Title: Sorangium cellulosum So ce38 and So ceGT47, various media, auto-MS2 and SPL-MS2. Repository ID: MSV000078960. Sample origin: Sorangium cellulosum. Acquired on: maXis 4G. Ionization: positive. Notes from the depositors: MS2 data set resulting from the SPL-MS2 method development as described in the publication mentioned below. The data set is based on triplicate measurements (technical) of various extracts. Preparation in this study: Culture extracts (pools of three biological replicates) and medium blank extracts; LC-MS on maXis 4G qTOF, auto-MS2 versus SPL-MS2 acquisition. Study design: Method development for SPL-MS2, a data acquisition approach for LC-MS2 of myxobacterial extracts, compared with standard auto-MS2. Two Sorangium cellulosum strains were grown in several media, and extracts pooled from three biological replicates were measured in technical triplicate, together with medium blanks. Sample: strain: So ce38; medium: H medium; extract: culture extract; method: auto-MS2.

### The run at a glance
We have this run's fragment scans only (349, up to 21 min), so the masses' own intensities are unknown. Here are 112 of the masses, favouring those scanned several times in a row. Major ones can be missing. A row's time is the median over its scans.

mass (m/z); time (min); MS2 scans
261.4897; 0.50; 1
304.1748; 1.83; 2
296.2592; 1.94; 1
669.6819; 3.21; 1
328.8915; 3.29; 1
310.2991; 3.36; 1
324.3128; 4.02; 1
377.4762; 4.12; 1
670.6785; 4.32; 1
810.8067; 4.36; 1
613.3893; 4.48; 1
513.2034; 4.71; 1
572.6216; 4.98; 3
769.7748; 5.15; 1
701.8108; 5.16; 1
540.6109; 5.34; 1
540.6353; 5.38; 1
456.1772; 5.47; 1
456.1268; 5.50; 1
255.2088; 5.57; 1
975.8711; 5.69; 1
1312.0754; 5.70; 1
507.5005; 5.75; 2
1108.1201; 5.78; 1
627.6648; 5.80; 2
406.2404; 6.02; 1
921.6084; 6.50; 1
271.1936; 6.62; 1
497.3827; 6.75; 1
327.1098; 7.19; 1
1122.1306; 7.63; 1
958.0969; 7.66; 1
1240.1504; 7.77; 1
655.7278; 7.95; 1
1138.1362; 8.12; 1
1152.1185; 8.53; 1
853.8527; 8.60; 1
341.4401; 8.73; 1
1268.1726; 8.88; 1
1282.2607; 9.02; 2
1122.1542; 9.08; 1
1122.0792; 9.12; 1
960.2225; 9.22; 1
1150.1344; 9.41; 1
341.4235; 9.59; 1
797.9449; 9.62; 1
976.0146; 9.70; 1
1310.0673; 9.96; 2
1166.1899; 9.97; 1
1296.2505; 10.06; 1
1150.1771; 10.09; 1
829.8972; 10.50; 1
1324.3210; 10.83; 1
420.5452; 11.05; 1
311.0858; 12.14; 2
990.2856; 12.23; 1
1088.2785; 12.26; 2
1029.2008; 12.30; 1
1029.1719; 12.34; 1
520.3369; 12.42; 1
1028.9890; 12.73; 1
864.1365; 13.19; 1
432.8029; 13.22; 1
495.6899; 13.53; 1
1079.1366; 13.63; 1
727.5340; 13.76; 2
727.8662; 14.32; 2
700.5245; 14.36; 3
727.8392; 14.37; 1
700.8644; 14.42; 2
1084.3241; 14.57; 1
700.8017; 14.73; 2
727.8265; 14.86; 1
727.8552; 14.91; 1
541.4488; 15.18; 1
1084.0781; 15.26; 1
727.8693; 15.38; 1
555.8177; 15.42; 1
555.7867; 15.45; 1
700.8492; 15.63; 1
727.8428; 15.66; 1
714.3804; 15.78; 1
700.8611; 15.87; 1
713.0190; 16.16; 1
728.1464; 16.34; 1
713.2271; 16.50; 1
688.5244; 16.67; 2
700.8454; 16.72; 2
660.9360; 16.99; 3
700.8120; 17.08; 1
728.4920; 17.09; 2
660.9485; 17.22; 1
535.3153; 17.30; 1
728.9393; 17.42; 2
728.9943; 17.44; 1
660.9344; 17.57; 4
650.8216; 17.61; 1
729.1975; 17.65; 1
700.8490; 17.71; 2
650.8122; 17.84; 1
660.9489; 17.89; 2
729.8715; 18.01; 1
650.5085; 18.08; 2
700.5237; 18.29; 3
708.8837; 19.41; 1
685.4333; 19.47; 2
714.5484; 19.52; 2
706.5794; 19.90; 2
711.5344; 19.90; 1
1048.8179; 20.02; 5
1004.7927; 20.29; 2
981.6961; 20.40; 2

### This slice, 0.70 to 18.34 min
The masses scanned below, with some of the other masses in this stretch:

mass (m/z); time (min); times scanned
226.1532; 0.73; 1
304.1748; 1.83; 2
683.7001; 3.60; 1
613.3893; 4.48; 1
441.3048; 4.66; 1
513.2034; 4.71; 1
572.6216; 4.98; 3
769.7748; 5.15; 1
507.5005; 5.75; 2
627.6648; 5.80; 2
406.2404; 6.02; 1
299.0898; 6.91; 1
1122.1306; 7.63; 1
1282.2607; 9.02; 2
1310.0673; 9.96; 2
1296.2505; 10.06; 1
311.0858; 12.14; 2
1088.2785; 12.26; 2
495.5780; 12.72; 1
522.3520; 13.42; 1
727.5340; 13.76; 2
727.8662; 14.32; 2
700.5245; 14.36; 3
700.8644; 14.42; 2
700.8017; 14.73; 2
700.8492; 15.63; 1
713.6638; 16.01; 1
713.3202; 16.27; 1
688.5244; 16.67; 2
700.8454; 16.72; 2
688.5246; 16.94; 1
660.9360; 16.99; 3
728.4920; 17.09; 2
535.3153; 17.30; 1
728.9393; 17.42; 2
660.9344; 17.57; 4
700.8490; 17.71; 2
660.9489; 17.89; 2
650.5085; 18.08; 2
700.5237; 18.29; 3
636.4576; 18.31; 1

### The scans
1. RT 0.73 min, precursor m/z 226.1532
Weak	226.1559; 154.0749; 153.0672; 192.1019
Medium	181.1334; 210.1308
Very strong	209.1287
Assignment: C11H20N3O2+; most likely C11H19N3O2 as [M+H]+. No structure assigned. Estimated probability 0.95.
Fragment ions:
- m/z 181.1334 C10H17N2O+ (loss of CH3NO)
- m/z 209.1287 C11H17N2O2+ (loss of NH3)
- m/z 226.1559 precursor
Ranked candidates for C11H19N3O2 [M+H]+:
- NCCCCC1NC(=O)C2CCCN2C1=O, p=40%
- not listed, p=60%

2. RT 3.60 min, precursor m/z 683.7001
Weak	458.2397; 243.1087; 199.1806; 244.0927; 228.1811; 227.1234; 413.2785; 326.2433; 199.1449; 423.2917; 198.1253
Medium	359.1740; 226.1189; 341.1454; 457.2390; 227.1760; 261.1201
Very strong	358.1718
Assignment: Tentative formulas, best first: C43H91N2O3+ 0.32.

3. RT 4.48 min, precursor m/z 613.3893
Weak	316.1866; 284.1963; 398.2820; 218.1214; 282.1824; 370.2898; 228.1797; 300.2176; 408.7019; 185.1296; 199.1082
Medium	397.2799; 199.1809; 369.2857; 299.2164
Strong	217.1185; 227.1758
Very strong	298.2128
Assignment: C29H53N6O8+; most likely C29H52N6O8 as [M+H]+. No structure assigned. Estimated probability 0.96. Class: Polypeptides.
Fragment ions:
- m/z 199.1809 C11H23N2O+
- m/z 227.1758 C12H23N2O2+
- m/z 284.1963 C14H26N3O3+
- m/z 298.2128 C15H28N3O3+
- m/z 316.1866 C14H26N3O5+
- m/z 369.2857 C19H37N4O3+

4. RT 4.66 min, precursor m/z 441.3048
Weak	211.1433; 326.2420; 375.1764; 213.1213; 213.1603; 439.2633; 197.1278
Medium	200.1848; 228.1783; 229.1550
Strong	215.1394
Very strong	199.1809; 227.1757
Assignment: Tentative formulas, best first: C22H41N4O5+ 0.10.

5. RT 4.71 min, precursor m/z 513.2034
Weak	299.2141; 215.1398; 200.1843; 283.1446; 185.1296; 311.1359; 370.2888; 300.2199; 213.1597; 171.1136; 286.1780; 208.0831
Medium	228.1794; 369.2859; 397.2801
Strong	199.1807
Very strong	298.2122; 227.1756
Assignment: Tentative formulas, best first: C27H33N2O6S+ 0.11.

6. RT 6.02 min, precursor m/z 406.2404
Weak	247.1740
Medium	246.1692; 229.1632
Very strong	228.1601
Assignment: C19H36NO8+; most likely C19H35NO8 as [M+H]+. No structure assigned. Estimated probability 0.98.
Fragment ions:
- m/z 228.1601 C12H22NO3+
- m/z 246.1692 C12H24NO4+

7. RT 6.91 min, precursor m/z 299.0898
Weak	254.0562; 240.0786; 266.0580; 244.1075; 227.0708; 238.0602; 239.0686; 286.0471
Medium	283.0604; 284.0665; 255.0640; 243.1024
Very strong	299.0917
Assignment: C17H15O5+; most likely C17H14O5 as [M+H]+. No structure assigned. Estimated probability 0.99.
Fragment ions:
- m/z 227.0708 C14H11O3+ (loss of C3H4O2)
- m/z 239.0686 C15H11O3+ (loss of C2H4O2)
- m/z 240.0786 C15H12O3+•
- m/z 243.1024 C15H15O3+ (loss of C2O2)
- m/z 254.0562 C15H10O4+•
- m/z 255.0640 C15H11O4+ (loss of C2H4O)
- m/z 266.0580 C16H10O4+•
- m/z 283.0604 C16H11O5+ (loss of CH4)
- m/z 284.0665 C16H12O5+•
- m/z 299.0917 precursor
Ranked candidates for C17H14O5 [M+H]+:
- 3-(3,4-dimethoxyphenyl)-7-hydroxy-2H-chromen-2-one, COc1ccc(-c2cc3ccc(O)cc3oc2=O)cc1OC, p=15%
- COc1cc2occ(-c3ccc(O)cc3)c(=O)c2cc1OC, p=7%
- not listed, p=78%

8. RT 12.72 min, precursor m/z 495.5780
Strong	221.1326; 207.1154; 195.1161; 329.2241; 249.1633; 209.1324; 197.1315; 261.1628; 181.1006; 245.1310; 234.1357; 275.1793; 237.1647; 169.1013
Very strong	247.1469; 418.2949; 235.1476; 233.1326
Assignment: Small ions: 169.1013 C13H13+.

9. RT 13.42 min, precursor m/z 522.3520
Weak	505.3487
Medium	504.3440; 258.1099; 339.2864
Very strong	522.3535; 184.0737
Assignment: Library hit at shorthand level: LPC 18:1 | C26H52NO7P | [M+H]+. The chain is known only by its carbons and double bonds. (lysophosphatidylcholine).
Fragment ions:
- m/z 184.0737 C5H15NO4P+
- m/z 258.1099 C8H21NO6P+
- m/z 504.3440 C26H51NO6P+ (loss of H2O)
- m/z 522.3535 precursor

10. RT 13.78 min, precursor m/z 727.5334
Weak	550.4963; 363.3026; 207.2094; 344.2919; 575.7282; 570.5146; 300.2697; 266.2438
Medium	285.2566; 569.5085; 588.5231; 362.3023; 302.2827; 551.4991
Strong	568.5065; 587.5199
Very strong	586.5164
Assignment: Ion formula C40H76N2O7P+; adduct and structure open. Estimated probability 0.97.
Fragment ions:
- m/z 207.2094 C15H27+
- m/z 285.2566 C21H33+
- m/z 300.2697 C21H34N+
- m/z 302.2827 C21H36N+
- m/z 568.5065 C38H66NO2+

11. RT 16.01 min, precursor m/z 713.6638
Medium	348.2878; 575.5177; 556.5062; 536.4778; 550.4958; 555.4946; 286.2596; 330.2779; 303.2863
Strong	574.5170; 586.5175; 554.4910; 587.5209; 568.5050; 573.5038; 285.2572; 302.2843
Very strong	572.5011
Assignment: Tentative formulas, best first: C44H89O6+ 0.43.

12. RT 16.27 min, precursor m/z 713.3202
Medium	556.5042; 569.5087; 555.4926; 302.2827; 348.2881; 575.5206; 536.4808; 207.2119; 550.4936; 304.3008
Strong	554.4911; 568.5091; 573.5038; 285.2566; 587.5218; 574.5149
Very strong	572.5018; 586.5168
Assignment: Best ion formula, uncertain: C40H49N4O4S2+. Some main peaks are unassigned, so the spectrum may be mixed.

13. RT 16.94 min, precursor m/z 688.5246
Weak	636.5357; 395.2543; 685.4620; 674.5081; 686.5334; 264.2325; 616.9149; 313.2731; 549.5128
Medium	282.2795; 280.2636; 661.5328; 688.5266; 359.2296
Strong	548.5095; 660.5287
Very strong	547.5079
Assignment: C38H75NO7P+; most likely C38H74NO7P as [M+H]+. No structure assigned. Estimated probability 0.92. Class: Glycerophospholipids.
Fragment ions:
- m/z 264.2325 C17H30NO+
- m/z 280.2636 C18H34NO+
- m/z 282.2795 C18H36NO+
- m/z 313.2731 C19H37O3+
- m/z 395.2543 C19H40O6P+
- m/z 547.5079 C36H67O3+
- m/z 660.5287 C37H75NO6P+ (loss of CO)
- m/z 674.5081 C37H73NO7P+ (loss of CH2)
- m/z 688.5266 precursor

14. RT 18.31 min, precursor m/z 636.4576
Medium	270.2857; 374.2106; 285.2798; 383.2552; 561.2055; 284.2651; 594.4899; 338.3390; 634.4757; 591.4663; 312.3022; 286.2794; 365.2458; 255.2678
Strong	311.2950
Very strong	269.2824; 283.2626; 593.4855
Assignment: Tentative formulas, best first: C33H67NO8P+ 0.41.

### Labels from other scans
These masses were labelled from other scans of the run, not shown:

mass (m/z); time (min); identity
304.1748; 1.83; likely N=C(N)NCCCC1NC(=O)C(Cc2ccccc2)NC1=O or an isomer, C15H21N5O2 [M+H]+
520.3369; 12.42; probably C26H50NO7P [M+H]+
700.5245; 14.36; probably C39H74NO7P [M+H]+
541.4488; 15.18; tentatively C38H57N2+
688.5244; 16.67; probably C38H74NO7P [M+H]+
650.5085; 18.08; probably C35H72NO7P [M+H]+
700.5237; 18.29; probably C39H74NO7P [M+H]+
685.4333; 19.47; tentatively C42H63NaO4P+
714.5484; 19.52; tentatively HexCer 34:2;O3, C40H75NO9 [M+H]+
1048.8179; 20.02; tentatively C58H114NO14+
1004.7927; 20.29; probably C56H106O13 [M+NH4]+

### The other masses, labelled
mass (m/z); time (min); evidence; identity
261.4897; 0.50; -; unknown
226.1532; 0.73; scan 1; probably C11H19N3O2 [M+H]+
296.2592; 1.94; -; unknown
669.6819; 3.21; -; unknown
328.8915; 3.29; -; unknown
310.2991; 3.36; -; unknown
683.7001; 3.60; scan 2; unknown
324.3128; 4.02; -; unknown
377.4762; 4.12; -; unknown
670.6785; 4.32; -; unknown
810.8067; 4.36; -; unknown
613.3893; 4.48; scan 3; probably C29H52N6O8 [M+H]+
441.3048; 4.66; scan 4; unknown
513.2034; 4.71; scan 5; unknown
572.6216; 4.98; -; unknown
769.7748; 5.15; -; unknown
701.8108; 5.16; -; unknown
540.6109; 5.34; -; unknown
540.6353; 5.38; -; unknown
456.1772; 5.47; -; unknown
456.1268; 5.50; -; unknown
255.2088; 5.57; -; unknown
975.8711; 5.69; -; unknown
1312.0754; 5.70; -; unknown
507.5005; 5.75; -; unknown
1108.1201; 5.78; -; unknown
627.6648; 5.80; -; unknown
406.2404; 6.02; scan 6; probably C19H35NO8 [M+H]+
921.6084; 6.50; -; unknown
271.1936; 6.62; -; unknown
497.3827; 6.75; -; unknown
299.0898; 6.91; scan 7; probably C17H14O5 [M+H]+
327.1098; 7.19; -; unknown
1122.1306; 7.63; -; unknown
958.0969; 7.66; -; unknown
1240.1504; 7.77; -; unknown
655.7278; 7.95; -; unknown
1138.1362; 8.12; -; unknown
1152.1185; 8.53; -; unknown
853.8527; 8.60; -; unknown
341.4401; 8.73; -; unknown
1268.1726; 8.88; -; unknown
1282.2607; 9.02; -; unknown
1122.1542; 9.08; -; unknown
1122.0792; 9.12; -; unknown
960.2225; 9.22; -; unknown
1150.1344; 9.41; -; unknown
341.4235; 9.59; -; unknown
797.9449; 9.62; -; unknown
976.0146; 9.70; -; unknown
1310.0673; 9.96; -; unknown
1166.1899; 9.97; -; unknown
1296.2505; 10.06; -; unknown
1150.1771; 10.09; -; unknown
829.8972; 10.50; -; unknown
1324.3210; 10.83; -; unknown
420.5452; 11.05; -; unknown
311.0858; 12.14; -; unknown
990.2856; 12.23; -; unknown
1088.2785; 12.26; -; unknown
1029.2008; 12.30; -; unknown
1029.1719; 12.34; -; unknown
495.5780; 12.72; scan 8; unknown
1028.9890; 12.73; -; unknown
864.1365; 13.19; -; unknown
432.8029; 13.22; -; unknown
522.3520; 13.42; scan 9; putatively LPC 18:1, C26H52NO7P [M+H]+
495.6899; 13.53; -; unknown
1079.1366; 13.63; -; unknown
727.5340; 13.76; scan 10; C40H76N2O7P+
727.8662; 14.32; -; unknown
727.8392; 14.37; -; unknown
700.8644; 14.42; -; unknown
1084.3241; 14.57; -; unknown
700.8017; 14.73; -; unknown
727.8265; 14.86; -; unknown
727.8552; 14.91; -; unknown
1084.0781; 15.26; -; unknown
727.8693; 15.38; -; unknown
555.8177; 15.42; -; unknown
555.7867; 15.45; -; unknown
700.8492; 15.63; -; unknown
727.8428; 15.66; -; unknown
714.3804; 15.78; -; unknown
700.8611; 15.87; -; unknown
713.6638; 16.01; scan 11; unknown
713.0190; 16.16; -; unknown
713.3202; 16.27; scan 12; tentatively C40H49N4O4S2+ (the spectrum may be mixed)
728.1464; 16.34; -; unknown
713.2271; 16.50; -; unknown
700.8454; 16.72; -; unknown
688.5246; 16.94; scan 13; probably C38H74NO7P [M+H]+
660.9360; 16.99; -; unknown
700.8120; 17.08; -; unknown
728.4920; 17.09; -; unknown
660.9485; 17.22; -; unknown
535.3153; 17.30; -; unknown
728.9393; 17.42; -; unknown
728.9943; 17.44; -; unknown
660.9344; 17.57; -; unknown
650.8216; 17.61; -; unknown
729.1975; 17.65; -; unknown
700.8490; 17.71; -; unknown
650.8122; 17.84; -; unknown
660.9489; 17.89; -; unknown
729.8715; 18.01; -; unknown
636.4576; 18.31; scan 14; unknown
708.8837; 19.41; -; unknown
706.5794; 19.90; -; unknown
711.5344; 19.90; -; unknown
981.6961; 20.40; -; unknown